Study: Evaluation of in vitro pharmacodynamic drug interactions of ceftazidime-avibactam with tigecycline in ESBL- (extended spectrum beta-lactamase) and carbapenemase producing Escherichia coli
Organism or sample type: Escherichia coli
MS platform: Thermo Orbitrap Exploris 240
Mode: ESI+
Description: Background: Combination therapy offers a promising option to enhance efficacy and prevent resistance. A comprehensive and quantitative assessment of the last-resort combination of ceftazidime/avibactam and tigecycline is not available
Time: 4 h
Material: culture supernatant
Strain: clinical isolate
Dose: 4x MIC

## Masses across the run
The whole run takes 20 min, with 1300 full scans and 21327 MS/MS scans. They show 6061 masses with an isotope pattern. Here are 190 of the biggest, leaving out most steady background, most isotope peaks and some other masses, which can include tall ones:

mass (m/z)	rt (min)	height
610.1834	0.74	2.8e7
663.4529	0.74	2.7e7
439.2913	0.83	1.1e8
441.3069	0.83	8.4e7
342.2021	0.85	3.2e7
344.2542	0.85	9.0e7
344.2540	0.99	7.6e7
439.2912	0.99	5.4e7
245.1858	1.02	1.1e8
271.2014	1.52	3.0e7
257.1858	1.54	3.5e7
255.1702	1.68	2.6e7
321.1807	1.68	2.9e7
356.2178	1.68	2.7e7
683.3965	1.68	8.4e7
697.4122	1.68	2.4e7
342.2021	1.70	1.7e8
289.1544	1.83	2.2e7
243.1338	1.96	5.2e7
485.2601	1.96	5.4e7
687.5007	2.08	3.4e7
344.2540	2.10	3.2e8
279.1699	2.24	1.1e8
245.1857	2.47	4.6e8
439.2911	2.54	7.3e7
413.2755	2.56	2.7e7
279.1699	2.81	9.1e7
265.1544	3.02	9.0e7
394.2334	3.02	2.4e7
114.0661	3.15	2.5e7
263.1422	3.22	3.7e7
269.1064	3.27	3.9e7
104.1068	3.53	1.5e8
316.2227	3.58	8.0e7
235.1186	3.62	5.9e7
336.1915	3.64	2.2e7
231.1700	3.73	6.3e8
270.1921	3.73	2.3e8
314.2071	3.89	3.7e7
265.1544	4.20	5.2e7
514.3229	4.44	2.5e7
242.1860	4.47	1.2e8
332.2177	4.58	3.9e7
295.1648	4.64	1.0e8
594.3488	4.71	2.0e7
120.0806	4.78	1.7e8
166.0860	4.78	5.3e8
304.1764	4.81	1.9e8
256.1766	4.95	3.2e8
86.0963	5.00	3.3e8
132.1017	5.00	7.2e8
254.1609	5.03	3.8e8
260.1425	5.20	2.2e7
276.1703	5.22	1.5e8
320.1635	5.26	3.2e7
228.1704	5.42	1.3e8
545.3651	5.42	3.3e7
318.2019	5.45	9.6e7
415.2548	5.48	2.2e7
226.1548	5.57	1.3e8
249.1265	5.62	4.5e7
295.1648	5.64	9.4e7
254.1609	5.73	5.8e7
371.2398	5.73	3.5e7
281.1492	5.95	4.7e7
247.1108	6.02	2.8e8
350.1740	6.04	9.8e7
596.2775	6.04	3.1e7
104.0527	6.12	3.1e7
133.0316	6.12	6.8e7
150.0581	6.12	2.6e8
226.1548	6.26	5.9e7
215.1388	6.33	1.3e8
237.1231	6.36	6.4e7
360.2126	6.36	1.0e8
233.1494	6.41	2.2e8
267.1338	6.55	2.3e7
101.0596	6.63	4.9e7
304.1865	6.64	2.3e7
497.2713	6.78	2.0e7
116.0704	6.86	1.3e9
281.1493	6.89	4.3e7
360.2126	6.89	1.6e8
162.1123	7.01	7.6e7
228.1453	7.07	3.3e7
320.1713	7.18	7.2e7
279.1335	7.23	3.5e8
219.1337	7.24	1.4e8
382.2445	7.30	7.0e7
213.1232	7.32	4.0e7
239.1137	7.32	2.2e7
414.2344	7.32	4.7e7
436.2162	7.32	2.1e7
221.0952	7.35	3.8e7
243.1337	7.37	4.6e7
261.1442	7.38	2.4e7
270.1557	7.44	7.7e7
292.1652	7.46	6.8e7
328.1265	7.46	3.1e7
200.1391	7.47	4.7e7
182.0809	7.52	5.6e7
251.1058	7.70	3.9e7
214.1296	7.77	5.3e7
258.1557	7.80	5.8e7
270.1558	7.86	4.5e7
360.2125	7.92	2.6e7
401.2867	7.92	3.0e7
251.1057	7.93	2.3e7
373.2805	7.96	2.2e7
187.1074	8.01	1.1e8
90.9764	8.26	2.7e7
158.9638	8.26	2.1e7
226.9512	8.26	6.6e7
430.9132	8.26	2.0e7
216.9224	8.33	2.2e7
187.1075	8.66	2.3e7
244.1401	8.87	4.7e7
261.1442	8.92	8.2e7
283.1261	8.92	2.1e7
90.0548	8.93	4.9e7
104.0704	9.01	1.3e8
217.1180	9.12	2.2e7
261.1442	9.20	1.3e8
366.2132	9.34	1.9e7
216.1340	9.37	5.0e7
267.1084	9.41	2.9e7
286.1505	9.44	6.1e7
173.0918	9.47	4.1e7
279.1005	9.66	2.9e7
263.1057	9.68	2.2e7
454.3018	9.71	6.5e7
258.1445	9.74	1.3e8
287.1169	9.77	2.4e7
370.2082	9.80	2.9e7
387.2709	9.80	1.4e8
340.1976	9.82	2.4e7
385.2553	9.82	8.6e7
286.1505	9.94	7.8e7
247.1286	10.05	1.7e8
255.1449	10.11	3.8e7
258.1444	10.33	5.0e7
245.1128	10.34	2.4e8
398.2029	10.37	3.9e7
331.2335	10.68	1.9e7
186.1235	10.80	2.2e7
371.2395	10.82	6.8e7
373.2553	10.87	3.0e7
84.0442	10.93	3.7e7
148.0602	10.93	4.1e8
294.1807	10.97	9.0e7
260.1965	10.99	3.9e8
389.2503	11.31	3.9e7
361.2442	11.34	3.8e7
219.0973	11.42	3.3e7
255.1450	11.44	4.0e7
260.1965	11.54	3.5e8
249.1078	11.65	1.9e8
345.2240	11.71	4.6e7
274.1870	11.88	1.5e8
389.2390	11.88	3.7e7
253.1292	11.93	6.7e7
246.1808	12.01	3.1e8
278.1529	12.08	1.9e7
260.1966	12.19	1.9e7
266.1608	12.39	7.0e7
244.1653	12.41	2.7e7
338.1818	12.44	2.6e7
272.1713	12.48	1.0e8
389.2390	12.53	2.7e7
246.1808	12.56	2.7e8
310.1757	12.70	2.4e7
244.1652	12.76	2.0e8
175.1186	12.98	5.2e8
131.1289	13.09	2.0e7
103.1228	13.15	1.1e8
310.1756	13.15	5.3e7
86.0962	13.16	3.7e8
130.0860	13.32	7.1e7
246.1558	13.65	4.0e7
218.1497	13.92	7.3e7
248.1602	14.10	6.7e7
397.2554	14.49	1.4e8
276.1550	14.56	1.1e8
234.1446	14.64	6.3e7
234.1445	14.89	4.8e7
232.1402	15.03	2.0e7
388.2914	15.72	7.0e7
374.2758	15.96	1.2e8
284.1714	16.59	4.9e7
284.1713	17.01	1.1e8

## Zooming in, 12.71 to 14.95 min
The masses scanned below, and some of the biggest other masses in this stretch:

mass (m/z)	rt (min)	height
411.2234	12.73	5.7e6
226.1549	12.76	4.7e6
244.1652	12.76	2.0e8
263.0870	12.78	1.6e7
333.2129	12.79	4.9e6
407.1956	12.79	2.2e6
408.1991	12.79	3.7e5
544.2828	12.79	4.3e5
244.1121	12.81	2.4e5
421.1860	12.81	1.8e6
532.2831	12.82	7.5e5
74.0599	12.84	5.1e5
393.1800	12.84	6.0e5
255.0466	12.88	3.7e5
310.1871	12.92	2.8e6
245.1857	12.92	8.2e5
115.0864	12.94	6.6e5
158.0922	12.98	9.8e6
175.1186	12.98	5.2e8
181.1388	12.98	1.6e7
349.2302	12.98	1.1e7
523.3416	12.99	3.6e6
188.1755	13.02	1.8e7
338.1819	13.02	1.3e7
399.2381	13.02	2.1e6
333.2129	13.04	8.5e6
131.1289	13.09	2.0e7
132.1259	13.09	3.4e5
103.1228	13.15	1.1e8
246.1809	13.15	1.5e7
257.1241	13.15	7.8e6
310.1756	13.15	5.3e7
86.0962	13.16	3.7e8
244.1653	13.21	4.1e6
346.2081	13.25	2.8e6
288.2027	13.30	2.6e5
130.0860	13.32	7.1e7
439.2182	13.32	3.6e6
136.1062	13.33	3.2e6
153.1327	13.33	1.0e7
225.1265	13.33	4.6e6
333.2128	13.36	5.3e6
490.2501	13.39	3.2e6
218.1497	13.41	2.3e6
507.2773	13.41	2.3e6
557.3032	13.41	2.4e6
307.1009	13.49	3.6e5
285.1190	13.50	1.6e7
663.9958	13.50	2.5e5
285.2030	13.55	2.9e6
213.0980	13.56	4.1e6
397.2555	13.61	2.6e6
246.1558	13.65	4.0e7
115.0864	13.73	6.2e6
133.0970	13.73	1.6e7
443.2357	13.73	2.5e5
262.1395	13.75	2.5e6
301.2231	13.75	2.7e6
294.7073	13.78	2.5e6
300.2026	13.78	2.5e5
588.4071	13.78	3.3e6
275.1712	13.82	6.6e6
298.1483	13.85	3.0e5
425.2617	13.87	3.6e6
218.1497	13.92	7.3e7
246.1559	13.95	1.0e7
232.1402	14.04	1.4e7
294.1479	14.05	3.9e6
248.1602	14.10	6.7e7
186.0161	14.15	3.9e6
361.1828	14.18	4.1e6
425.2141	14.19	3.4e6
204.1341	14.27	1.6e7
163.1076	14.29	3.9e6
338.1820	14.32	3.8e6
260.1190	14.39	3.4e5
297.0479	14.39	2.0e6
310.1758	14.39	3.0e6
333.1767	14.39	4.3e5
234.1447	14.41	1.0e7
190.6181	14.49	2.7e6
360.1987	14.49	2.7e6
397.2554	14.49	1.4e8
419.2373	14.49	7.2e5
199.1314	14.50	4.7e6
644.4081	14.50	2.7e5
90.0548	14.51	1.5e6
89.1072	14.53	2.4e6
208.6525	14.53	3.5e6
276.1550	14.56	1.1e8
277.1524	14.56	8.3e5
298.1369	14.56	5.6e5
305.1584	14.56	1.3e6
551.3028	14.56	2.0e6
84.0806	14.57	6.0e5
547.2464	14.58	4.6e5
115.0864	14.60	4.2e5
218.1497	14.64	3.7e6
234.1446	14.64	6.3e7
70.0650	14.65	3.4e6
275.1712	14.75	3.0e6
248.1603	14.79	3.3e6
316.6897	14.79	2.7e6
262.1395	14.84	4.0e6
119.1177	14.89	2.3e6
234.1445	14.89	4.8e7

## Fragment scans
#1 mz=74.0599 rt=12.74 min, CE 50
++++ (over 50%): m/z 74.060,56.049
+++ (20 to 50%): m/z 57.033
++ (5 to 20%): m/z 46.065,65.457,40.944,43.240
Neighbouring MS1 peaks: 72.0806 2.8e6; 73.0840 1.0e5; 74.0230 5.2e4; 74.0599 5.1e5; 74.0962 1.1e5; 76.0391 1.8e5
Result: Likely formula C3H7NO ([M+H]+, ion C3H8NO+). Confidence 0.89.
Candidates for C3H7NO [M+H]+, with the chance of each:
  Aminoacetone, CC(=O)CN: 0.39
  Propanamide, CCC(N)=O: 0.09
  2-aminoprop-2-en-1-ol, C=C(N)CO: 0.03
  something else: 0.49
Assigned peaks:
  46.065 C2H8N+ loss of CO
  56.049 C3H6N+ loss of H2O
  57.033 C3H5O+ loss of NH3
  74.060 C3H8NO+ precursor

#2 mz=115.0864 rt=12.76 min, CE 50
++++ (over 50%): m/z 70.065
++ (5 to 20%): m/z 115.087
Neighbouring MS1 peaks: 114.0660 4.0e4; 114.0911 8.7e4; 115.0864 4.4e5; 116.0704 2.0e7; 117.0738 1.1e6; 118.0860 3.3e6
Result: The ion is C5H11N2O+. Confidence 0.98. Likely class: Carboxylic acids and derivatives. This scan alone may not settle the call.
Candidates, with the chance of each:
  3-aminopiperidin-2-one, NC1CCCNC1=O as [M+H]+: 0.26
  Ornithine, NCCCC(N)C(=O)O as [M+H-H2O]+: 0.14
  prolinamide, NC(=O)C1CCCN1 as [M+H]+: 0.04
  something else: 0.56
Assigned peaks:
  70.065 C4H8N+ loss of CH3NO
  115.087 C5H11N2O+ precursor

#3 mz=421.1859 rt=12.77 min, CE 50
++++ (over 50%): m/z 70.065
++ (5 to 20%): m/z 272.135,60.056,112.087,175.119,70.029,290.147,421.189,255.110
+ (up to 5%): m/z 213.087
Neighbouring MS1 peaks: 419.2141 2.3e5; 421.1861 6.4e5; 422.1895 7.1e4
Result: Tentatively Arg-Asp-Met, CSCCC(NC(=O)C(CC(=O)O)NC(=O)C(N)CCCN=C(N)N)C(=O)O or a related isomer (C15H28N6O6S, [M+H]+). Confidence 0.59. Likely class: Polypeptides.
Assigned peaks:
  70.029 C3H4NO+
  70.065 C4H8N+
  112.087 C5H10N3+
  175.119 C6H15N4O2+
  272.135 C10H18N5O4+
  421.189 C15H29N6O6S+ precursor

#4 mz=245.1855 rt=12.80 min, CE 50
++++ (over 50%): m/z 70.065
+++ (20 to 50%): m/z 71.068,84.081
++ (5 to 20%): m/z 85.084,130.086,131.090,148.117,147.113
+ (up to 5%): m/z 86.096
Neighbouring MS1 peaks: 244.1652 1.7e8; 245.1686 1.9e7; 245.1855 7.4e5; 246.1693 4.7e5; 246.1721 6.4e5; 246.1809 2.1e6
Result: Likely formula C12H24N2O3 ([M+H]+, ion C12H25N2O3+). Confidence 0.73. Likely class: Carboxylic acids and derivatives. The spectrum may be mixed.
Candidates for C12H24N2O3 [M+H]+, with the chance of each:
  6-amino-2-(hexanoylamino)hexanoic acid, CCCCCC(=O)NC(CCCCN)C(=O)O: 0.11
  Ornithine-C7:0, CCCCCCC(=O)NC(CCCN)C(=O)O: 0.05
  something else: 0.84
Assigned peaks:
  70.065 C4H8N+
  84.081 C5H10N+
  86.096 C5H12N+
  130.086 C6H12NO2+
  147.113 C6H15N2O2+ loss of C6H10O

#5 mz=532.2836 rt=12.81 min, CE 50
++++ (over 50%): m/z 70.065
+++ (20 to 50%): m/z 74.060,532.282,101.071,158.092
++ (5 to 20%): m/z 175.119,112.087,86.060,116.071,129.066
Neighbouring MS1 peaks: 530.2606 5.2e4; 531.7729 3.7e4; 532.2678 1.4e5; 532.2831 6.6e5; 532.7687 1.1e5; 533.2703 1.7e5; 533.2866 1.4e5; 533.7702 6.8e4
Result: Ion formula probably C20H38N9O8+. Confidence 0.83. Likely class: Polypeptides.
Assigned peaks:
  70.065 C4H8N+
  74.060 C3H8NO+
  86.060 C4H8NO+
  101.071 C4H9N2O+
  112.087 C5H10N3+
  116.071 C5H10NO2+
  129.066 C5H9N2O2+
  158.092 C6H12N3O2+
  175.119 C6H15N4O2+
  532.282 C20H38N9O8+ precursor

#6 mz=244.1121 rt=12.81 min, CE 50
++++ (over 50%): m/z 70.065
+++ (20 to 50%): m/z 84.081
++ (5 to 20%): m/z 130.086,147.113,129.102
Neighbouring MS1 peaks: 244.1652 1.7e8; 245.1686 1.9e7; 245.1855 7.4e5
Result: By mass alone: 130.086 C6H12NO2+, 129.102 C6H13N2O+, 84.081 C5H10N+, 70.065 C4H8N+. The spectrum may be mixed.

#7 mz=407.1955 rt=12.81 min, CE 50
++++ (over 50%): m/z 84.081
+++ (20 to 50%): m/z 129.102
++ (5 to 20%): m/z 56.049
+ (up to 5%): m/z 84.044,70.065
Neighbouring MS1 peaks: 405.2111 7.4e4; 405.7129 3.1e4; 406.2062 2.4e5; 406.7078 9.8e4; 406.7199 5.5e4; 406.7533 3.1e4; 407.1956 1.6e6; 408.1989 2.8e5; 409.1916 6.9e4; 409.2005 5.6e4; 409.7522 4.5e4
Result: Tentatively Lys-Glu-Met, CSCCC(NC(=O)C(CCC(=O)O)NC(=O)C(N)CCCCN)C(=O)O or a related isomer (C16H30N4O6S, [M+H]+). Confidence 0.63. Likely class: Polypeptides.
Assigned peaks:
  56.049 C3H6N+
  70.065 C4H8N+
  84.044 C4H6NO+
  84.081 C5H10N+
  129.102 C6H13N2O+

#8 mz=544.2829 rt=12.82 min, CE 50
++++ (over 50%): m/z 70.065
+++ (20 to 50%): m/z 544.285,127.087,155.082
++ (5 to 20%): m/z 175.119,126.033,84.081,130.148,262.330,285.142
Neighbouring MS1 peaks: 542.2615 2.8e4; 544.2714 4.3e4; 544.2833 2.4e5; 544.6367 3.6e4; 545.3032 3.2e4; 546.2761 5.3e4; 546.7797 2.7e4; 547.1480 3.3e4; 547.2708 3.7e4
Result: By mass alone: 155.082 C7H11N2O2+, 127.087 C6H11N2O+, 84.081 C5H10N+, 70.065 C4H8N+.

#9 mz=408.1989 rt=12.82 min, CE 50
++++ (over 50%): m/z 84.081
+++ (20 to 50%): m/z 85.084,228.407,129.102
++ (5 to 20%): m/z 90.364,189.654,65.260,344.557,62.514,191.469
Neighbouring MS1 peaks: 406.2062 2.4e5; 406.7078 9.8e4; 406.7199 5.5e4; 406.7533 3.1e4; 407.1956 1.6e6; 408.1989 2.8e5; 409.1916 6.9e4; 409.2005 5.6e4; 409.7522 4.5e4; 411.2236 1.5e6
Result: Tentatively Lys-Glu-Met, CSCCC(NC(=O)C(CCC(=O)O)NC(=O)C(N)CCCCN)C(=O)O or a related isomer (C16H30N4O6S, [M+H]+). What was isolated is the M+1 isotope of that ion. Confidence 0.57.

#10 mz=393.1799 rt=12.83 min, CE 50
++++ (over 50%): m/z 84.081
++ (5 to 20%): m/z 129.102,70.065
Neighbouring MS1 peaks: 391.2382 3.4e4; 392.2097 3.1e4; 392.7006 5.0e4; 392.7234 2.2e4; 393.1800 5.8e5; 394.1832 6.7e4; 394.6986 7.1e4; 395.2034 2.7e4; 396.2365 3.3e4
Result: Tentatively Lys-Met-Asp, CSCCC(NC(=O)C(N)CCCCN)C(=O)NC(CC(=O)O)C(=O)O or a related isomer (C15H28N4O6S, [M+H]+). Confidence 0.51.
Assigned peaks:
  70.065 C4H8N+
  84.081 C5H10N+
  129.102 C6H13N2O+

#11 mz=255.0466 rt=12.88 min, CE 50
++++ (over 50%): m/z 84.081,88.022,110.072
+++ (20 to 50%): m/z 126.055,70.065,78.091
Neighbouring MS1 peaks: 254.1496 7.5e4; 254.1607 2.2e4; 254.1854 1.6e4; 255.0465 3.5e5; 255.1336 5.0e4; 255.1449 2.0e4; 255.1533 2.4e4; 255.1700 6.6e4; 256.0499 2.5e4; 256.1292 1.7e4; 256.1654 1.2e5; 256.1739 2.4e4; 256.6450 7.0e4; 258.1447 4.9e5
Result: Likely formula C7H14N2O4S2 ([M+H]+, ion C7H15N2O4S2+). Confidence 0.95. Likely class: Carboxylic acids and derivatives.
Candidates for C7H14N2O4S2 [M+H]+, with the chance of each:
  Djenkolic Acid, NC(CSCSCC(N)C(=O)O)C(=O)O: 0.45
  NC(CCSSCC(N)C(=O)O)C(=O)O: 0.07
  something else: 0.48
Assigned peaks:
  70.065 C4H8N+
  84.081 C5H10N+
  88.022 C3H6NS+
  126.055 C6H8NO2+

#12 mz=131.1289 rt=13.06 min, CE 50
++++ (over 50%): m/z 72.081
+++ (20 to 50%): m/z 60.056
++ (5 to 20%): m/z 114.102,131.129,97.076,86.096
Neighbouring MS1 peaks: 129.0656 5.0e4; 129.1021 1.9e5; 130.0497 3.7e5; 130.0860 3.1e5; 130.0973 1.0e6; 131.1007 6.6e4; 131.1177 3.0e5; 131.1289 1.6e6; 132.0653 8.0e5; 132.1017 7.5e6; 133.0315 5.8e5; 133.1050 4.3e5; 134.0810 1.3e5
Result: The ion is C5H15N4+. Confidence 1.00. Likely class: Organonitrogen compounds.
Assigned peaks:
  72.081 C4H10N+ loss of CH5N3
  114.102 C5H12N3+ loss of NH3
  131.129 C5H15N4+ precursor

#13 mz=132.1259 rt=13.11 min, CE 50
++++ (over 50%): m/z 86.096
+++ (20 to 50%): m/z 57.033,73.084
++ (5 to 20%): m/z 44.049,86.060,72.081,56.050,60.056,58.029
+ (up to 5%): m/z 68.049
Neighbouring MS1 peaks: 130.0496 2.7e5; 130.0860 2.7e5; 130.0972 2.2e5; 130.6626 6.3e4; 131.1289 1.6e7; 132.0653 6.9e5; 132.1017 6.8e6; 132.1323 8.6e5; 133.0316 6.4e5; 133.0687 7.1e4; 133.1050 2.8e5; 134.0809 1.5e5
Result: By mass alone: 86.096 C5H12N+, 72.081 C4H10N+. The spectrum may be mixed.

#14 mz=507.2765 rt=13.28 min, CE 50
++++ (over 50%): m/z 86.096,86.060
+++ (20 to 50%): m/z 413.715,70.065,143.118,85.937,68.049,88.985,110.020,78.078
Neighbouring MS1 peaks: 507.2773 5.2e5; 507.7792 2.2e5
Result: The ion is C20H39N6O9+. Another ion of the same compound would help confirm this. Confidence 0.98.
Assigned peaks:
  68.049 C4H6N+
  70.065 C4H8N+
  86.060 C4H8NO+
  86.096 C5H12N+
  143.118 C7H15N2O+

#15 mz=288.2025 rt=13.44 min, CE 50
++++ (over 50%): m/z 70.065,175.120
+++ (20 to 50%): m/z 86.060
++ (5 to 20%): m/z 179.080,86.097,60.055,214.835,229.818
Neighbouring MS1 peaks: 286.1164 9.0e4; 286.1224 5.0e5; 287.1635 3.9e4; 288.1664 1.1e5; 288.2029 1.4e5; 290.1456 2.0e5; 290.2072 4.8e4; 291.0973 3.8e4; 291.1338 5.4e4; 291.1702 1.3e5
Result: Likely formula C12H25N5O3 ([M+H]+, ion C12H26N5O3+). Confidence 0.94. Likely class: Carboxylic acids and derivatives.
Assigned peaks:
  70.065 C4H8N+
  86.060 C4H8NO+
  86.097 C5H12N+
  175.120 C6H15N4O2+

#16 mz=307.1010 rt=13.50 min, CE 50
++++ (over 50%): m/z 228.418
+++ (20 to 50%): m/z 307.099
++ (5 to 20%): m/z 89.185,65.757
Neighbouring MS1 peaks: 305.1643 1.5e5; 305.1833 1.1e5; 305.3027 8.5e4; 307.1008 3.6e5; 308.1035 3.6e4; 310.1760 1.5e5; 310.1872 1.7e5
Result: The ion is C11H16N4NaO5+. This scan alone may not settle the call. Some main peaks are unassigned, so the spectrum may be mixed.

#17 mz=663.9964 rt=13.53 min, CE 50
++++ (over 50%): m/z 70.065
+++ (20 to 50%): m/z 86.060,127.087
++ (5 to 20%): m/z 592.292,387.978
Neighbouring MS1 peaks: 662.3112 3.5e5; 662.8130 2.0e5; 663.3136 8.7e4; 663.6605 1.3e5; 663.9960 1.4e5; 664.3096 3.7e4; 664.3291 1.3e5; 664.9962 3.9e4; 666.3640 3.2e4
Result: By mass alone: 127.087 C6H11N2O+, 86.060 C4H8NO+, 70.065 C4H8N+. The spectrum may be mixed.

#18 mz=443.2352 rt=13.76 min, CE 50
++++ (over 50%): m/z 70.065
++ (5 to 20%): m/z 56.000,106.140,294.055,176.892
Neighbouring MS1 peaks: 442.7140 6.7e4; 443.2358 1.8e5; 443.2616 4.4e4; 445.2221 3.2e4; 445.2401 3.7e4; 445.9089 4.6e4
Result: By mass alone: 70.065 C4H8N+. Tentative formulas, best first: C25H35N2O3S+, score 0.08.

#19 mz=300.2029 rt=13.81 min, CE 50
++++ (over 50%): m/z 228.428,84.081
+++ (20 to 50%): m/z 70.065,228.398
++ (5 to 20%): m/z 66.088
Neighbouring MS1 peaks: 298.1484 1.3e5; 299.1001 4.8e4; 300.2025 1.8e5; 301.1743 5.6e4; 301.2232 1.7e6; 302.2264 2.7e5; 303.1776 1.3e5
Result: The ion is C13H26N5O3+. This scan alone may not settle the call. Some main peaks are unassigned, so the spectrum may be mixed.

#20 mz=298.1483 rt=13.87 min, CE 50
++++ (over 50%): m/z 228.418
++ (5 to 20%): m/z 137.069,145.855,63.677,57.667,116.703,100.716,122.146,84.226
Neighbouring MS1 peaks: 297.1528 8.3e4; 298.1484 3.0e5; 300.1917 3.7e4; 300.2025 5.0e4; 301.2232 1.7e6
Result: The ion is C10H21N5NaO4+. Another ion of the same compound would help confirm this. Some main peaks are unassigned, so the spectrum may be mixed.

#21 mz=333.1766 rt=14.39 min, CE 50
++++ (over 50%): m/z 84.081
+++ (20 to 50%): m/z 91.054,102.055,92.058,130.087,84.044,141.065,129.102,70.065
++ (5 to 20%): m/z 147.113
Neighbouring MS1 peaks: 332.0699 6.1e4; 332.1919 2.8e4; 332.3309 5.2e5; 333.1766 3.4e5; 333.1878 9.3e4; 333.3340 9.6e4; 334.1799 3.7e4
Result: Likely formula C13H24N4O6 ([M+H]+, ion C13H25N4O6+). Confidence 0.99. Likely class: Polypeptides.
Assigned peaks:
  70.065 C4H8N+
  84.044 C4H6NO+
  84.081 C5H10N+
  91.054 C7H7+
  102.055 C4H8NO2+
  129.102 C6H13N2O+
  130.087 C6H12NO2+
  141.065 C6H9N2O2+
  147.113 C6H15N2O2+

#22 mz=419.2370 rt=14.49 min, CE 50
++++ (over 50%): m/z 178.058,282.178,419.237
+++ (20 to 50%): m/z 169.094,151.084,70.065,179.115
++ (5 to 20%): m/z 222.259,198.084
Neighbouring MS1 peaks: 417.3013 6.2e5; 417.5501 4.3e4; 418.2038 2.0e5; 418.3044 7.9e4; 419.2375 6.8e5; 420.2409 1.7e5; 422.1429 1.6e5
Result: Likely formula C18H32N6O4 ([M+Na]+, ion C18H32N6NaO4+). Confidence 0.97. Likely class: Polypeptides.
Candidates for C18H32N6O4 [M+Na]+, with the chance of each:
  CCC(C)C(NC(=O)C(N)CCCCN)C(=O)NC(Cc1cnc[nH]1)C(=O)O: 0.07
  CC(C)CC(N)C(=O)NC(CCCCN)C(=O)NC(Cc1cnc[nH]1)C(=O)O: 0.04
  CC(C)CC(NC(=O)C(N)CCCCN)C(=O)NC(Cc1cnc[nH]1)C(=O)O: 0.03
  something else: 0.86
Assigned peaks:
  70.065 C4H8N+
  151.084 C6H12N2NaO+
  169.094 C6H14N2NaO2+
  178.058 C6H9N3NaO2+
  179.115 C8H16N2NaO+
  198.084 C6H13N3NaO3+
  282.178 C12H25N3NaO3+
  419.237 C18H32N6NaO4+ precursor

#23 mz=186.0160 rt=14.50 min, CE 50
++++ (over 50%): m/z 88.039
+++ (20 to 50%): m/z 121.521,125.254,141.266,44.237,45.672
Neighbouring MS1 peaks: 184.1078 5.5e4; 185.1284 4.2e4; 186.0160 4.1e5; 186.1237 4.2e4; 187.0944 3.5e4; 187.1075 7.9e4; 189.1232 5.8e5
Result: The ion is C3H9NO6P+. This scan alone may not settle the call. Some main peaks are unassigned, so the spectrum may be mixed.

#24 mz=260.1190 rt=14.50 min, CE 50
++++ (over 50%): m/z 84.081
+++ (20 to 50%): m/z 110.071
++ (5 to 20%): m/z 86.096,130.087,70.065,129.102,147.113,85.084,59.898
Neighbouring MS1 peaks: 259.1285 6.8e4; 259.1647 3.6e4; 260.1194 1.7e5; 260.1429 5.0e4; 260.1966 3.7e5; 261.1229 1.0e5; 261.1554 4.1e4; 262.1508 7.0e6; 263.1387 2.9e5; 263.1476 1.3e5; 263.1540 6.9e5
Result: By mass alone: 147.113 C6H15N2O2+, 129.102 C6H13N2O+, 110.071 C5H8N3+, 70.065 C4H8N+. The spectrum may be mixed.

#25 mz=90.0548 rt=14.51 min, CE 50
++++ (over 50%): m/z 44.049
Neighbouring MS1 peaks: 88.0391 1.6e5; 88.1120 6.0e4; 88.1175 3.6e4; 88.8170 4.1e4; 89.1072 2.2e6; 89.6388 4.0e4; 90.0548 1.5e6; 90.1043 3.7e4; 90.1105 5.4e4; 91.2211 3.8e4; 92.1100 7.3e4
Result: Likely formula C3H7NO2 ([M+H]+, ion C3H8NO2+). Confidence 0.77.
Candidates for C3H7NO2 [M+H]+, with the chance of each:
  Alanine, CC(N)C(=O)O: 0.34
  Sarcosine, CNCC(=O)O: 0.04
  beta-Alanine, NCCC(=O)O: 0.04
  something else: 0.58
Assigned peaks:
  44.049 C2H6N+ loss of CH2O2

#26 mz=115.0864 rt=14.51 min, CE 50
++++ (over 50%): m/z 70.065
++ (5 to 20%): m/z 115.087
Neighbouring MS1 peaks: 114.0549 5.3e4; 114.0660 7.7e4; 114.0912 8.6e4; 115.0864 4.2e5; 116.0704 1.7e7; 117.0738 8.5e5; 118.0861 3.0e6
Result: Likely formula C5H10N2O ([M+H]+, ion C5H11N2O+). Confidence 0.78. Likely class: Carboxylic acids and derivatives. This scan alone may not settle the call.
Candidates for C5H10N2O [M+H]+, with the chance of each:
  prolinamide, NC(=O)C1CCCN1: 0.29
  3-aminopiperidin-2-one, NC1CCCNC1=O: 0.03
  something else: 0.68
Assigned peaks:
  70.065 C4H8N+ loss of CH3NO
  115.087 C5H11N2O+ precursor

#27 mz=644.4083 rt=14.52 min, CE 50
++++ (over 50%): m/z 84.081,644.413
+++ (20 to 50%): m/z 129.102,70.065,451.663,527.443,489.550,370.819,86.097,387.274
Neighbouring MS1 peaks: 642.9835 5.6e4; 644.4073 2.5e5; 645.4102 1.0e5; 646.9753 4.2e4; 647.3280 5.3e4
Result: By mass alone: 129.102 C6H13N2O+, 86.097 C5H12N+, 84.081 C5H10N+, 70.065 C4H8N+.

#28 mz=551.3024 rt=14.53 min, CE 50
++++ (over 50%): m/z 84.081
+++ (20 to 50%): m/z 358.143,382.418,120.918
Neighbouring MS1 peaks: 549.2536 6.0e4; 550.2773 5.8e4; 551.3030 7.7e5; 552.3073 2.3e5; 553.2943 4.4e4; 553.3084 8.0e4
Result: Ion formula probably C22H43N6O10+. Another ion of the same compound would help confirm this. Confidence 0.68.
Assigned peaks:
  84.081 C5H10N+

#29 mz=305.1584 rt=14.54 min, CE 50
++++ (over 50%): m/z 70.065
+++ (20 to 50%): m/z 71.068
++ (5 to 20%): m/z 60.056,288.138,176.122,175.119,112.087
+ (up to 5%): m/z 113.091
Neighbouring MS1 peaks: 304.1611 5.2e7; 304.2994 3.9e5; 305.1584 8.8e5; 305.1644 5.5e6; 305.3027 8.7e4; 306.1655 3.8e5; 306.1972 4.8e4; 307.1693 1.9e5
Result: By mass alone: 112.087 C5H10N3+, 70.065 C4H8N+. The spectrum may be mixed.

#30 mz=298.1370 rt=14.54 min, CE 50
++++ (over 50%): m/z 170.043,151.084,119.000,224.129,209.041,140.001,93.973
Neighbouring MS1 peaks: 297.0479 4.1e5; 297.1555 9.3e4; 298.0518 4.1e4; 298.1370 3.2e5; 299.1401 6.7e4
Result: Ion formula probably C11H21N3NaO5+. This scan alone may not settle the call. Confidence 0.77.
Assigned peaks:
  151.084 C6H12N2NaO+
  170.043 C5H9NNaO4+

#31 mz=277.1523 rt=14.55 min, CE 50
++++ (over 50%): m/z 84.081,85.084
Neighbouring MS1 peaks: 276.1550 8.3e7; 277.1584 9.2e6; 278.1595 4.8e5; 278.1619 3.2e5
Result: Ion formula probably C13H22N2NaO3+. Another ion of the same compound would help confirm this. Confidence 0.85. The spectrum may be mixed.
Assigned peaks:
  84.081 C5H10N+

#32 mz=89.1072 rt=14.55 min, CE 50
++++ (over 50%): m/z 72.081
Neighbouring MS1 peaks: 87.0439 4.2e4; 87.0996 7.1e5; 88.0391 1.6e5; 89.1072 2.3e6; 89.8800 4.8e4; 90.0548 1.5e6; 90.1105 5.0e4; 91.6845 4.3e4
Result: The ion is C4H13N2+. Confidence 0.98. Likely class: Organonitrogen compounds. This scan alone may not settle the call.
Candidates for C4H12N2 [M+H]+, with the chance of each:
  Putrescine, NCCCCN: 0.14
  1,1-Dimethylethylenediamine, CN(C)CCN: 0.04
  N'-methylpropane-1,3-diamine, CNCCCN: 0.03
  N-Ethylethylenediamine, CCNCCN: 0.03
  something else: 0.76
Assigned peaks:
  72.081 C4H10N+ loss of NH3

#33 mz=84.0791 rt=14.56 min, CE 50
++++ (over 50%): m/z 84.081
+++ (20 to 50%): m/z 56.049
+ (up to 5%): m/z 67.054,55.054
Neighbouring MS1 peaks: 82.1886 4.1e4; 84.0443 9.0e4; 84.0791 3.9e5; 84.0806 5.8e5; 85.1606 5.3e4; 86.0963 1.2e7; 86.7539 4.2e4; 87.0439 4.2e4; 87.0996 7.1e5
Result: Likely formula C5H9N ([M+H]+, ion C5H10N+). Confidence 0.87.
Candidates for C5H9N [M+H]+, with the chance of each:
  Pentanenitrile, CCCCC#N: 0.11
  2-ethyl-3-methyl-2H-azirine, CCC1N=C1C: 0.05
  2-Methylbutyronitrile, CCC(C)C#N: 0.05
  something else: 0.79
Assigned peaks:
  55.054 C4H7+ loss of CH3N
  56.049 C3H6N+ loss of C2H4
  67.054 C5H7+ loss of NH3
  84.081 C5H10N+ precursor

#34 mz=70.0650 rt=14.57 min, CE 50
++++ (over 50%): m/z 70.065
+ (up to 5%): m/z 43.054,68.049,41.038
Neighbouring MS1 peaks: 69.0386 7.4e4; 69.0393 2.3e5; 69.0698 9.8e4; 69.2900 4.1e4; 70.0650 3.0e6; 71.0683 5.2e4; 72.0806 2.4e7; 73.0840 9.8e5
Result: The ion is C4H8N+. Confidence 0.99.
Assigned peaks:
  41.038 C3H5+ loss of CH3N
  43.054 C3H7+ loss of HCN
  70.065 C4H8N+ precursor

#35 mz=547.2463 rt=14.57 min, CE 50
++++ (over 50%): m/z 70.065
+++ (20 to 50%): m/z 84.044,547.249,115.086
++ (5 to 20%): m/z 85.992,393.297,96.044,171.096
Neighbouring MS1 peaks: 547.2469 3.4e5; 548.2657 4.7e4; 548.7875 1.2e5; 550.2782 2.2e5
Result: Likely formula C20H34N8O10 ([M+H]+, ion C20H35N8O10+). This scan alone may not settle the call. Confidence 0.87.
Assigned peaks:
  70.065 C4H8N+
  84.044 C4H6NO+
  96.044 C5H6NO+
  115.086 C5H11N2O+
  547.249 C20H35N8O10+ precursor

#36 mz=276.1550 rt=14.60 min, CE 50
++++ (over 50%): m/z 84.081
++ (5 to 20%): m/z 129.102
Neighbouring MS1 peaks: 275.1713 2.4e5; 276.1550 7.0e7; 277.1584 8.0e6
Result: Tentatively lysylglutamic acid, NCCCCC(N)C(=O)NC(CCC(=O)O)C(=O)O or a related isomer (C11H21N3O5, [M+H]+). Confidence 0.54. Likely class: Carboxylic acids and derivatives.
Assigned peaks:
  84.081 C5H10N+
  129.102 C6H13N2O+

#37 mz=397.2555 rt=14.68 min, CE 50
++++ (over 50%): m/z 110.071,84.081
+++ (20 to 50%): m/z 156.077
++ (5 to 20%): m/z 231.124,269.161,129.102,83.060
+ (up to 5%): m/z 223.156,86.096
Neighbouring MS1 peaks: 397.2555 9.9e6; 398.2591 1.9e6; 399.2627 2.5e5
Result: Elutes with scan 22, and the two masses fit one molecule, C18H32N6O4, as [M+Na]+ there and [M+H]+ here. Tentatively CC(C)CC(NC(=O)C(Cc1cnc[nH]1)NC(=O)C(N)CCCCN)C(=O)O or a related isomer (C18H32N6O4, [M+H]+). Confidence 0.53. Likely class: Polypeptides.
Assigned peaks:
  83.060 C4H7N2+
  84.081 C5H10N+
  86.096 C5H12N+
  110.071 C5H8N3+
  129.102 C6H13N2O+
  156.077 C6H10N3O2+
  223.156 C11H19N4O+
  269.161 C12H21N4O3+

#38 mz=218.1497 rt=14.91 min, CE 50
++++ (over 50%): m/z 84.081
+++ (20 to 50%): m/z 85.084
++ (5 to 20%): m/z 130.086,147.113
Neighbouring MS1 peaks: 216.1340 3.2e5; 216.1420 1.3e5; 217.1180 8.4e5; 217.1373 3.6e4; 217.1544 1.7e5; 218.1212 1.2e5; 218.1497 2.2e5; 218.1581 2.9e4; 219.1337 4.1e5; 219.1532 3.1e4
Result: The ion is C9H20N3O3+. Confidence 0.99. Likely class: Carboxylic acids and derivatives.
Assigned peaks:
  84.081 C5H10N+
  130.086 C6H12NO2+ loss of C3H8N2O
  147.113 C6H15N2O2+ loss of C3H5NO

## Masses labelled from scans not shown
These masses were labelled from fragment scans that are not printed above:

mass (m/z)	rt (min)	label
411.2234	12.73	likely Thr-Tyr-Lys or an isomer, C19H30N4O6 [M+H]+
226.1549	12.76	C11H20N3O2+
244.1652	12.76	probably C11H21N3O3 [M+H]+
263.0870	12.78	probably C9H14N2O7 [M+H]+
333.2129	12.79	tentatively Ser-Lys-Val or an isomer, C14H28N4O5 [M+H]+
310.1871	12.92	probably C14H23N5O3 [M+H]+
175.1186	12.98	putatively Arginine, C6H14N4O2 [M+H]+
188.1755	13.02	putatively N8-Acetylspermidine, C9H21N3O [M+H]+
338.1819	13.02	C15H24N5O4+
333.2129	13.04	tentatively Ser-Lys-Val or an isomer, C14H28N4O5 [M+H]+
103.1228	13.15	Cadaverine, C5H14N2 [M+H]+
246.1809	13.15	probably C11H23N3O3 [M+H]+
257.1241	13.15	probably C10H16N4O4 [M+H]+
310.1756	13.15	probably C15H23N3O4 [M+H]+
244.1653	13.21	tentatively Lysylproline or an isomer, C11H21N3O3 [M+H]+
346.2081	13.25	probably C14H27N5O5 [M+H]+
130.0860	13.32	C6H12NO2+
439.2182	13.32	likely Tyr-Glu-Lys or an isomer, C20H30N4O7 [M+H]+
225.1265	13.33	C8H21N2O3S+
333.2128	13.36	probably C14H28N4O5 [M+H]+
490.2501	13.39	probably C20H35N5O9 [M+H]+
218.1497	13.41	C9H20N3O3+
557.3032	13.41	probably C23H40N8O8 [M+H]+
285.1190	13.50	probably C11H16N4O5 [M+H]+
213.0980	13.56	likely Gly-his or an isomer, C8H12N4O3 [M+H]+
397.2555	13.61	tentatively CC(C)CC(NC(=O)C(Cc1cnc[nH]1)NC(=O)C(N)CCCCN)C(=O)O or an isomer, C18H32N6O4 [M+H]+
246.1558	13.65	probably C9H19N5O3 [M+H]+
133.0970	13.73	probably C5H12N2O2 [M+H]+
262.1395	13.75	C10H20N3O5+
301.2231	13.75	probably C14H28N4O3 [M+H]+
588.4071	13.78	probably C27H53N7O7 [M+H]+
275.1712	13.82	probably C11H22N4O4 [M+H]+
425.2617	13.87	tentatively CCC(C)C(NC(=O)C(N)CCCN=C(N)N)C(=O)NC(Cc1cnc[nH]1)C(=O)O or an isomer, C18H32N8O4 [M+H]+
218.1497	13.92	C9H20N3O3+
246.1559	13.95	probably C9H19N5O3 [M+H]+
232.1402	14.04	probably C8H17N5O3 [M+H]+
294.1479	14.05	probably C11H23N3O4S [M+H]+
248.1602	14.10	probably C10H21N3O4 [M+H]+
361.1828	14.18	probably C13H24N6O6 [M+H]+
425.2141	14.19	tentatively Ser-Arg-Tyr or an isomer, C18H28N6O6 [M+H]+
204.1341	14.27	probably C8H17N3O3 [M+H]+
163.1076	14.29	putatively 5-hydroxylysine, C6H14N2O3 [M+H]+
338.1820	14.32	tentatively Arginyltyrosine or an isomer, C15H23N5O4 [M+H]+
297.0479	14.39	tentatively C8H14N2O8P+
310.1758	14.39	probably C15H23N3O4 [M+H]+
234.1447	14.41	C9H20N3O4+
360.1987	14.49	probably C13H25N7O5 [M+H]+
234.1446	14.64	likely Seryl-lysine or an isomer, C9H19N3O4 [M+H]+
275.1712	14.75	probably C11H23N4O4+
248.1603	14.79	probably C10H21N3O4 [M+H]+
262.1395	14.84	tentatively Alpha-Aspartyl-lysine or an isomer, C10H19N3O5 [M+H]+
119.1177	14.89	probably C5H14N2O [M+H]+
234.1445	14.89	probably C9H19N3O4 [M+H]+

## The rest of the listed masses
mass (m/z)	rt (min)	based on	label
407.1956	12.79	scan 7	tentatively Lys-Glu-Met or an isomer, C16H30N4O6S [M+H]+
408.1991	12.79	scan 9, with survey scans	probably an isotope peak of 407.1956
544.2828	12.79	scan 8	unassigned
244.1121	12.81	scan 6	unassigned
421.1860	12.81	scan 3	tentatively Arg-Asp-Met or an isomer, C15H28N6O6S [M+H]+
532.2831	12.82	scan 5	tentatively C20H38N9O8+
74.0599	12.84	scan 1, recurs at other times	probably C3H7NO [M+H]+ (perhaps background, or a peak's tail)
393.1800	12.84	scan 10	tentatively Lys-Met-Asp or an isomer, C15H28N4O6S [M+H]+
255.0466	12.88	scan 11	probably C7H14N2O4S2 [M+H]+
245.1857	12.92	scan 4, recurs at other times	probably C12H24N2O3 [M+H]+ (the spectrum may be mixed) (perhaps background, or a peak's tail)
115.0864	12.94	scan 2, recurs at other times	probably C5H11N2O+ (perhaps background, or a peak's tail)
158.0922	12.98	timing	probably [M+H-NH3]+ of the molecule that gives 175.1186 (putatively Arginine)
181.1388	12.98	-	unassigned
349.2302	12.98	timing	probably [2M+H]+ of the molecule that gives 175.1186 (putatively Arginine)
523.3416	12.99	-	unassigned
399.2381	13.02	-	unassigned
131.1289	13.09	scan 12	C5H15N4+
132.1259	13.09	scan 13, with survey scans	probably an isotope peak of 131.1289
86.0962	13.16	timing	probably [M+H-NH3]+ of the molecule that gives 103.1228 (Cadaverine)
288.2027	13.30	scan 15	probably C12H25N5O3 [M+H]+
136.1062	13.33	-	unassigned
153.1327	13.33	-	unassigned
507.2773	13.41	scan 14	probably C20H39N6O9+
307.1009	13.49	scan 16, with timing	probably [M+Na]+ of the molecule that gives 285.1190 (C11H16N4O5)
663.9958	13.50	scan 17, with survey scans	probably an isotope peak of 663.6609
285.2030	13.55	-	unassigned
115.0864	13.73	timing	probably [M+H-H2O]+ of the molecule that gives 133.0970 (C5H12N2O2)
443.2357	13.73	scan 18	unassigned
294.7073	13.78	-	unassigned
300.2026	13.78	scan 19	probably C13H26N5O3+ (the spectrum may be mixed)
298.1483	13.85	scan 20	probably C10H21N5NaO4+ (the spectrum may be mixed)
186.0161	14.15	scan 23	probably C3H9NO6P+ (the spectrum may be mixed)
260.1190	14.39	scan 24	unassigned
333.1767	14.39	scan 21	probably C13H24N4O6 [M+H]+
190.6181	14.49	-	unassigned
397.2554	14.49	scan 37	tentatively CC(C)CC(NC(=O)C(Cc1cnc[nH]1)NC(=O)C(N)CCCCN)C(=O)O or an isomer, C18H32N6O4 [M+H]+
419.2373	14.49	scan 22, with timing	probably [M+Na]+ of the molecule that gives 397.2554 (C18H32N6O4)
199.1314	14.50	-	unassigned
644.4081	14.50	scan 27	unassigned
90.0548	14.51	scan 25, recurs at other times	probably C3H7NO2 [M+H]+ (perhaps background, or a peak's tail)
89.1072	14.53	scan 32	probably C4H13N2+
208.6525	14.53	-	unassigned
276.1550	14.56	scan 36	tentatively lysylglutamic acid or an isomer, C11H21N3O5 [M+H]+
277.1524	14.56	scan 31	tentatively C13H22N2NaO3+ (the spectrum may be mixed)
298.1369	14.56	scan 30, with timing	probably [M+Na]+ of the molecule that gives 276.1550 (tentatively lysylglutamic acid or an isomer)
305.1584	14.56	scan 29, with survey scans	probably an isotope peak of 304.1611
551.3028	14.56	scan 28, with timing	probably [2M+H]+ of the molecule that gives 276.1550 (tentatively lysylglutamic acid or an isomer)
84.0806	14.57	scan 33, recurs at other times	probably C5H9N [M+H]+ (perhaps background, or a peak's tail)
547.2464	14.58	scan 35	probably C20H34N8O10 [M+H]+
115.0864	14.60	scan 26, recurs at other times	probably C5H10N2O [M+H]+ (perhaps background, or a peak's tail)
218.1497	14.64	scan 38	C9H20N3O3+
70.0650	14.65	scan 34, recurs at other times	C4H8N+ (perhaps background, or a peak's tail)
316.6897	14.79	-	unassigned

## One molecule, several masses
- At 12.98 min, 3 masses probably come from one molecule, putatively Arginine (C6H14N4O2): 175.1186 [M+H]+, 349.2302 [2M+H]+ and 158.0922 [M+H-NH3]+.
- At 13.15 min, 2 masses probably come from one molecule, Cadaverine (C5H14N2): 103.1228 [M+H]+ and 86.0962 [M+H-NH3]+.
- At 13.50 min, 2 masses probably come from one molecule, C11H16N4O5: 285.1190 [M+H]+ and 307.1009 [M+Na]+.
- At 13.73 min, 2 masses probably come from one molecule, C5H12N2O2: 133.0970 [M+H]+ and 115.0864 [M+H-H2O]+.
- At 14.49 min, 2 masses probably come from one molecule, tentatively CC(C)CC(NC(=O)C(Cc1cnc[nH]1)NC(=O)C(N)CCCCN)C(=O)O or an isomer (C18H32N6O4): 397.2554 [M+H]+ and 419.2373 [M+Na]+.
- At 14.56 min, 3 masses probably come from one molecule, tentatively lysylglutamic acid or an isomer (C11H21N3O5): 276.1550 [M+H]+, 298.1369 [M+Na]+ and 551.3028 [2M+H]+.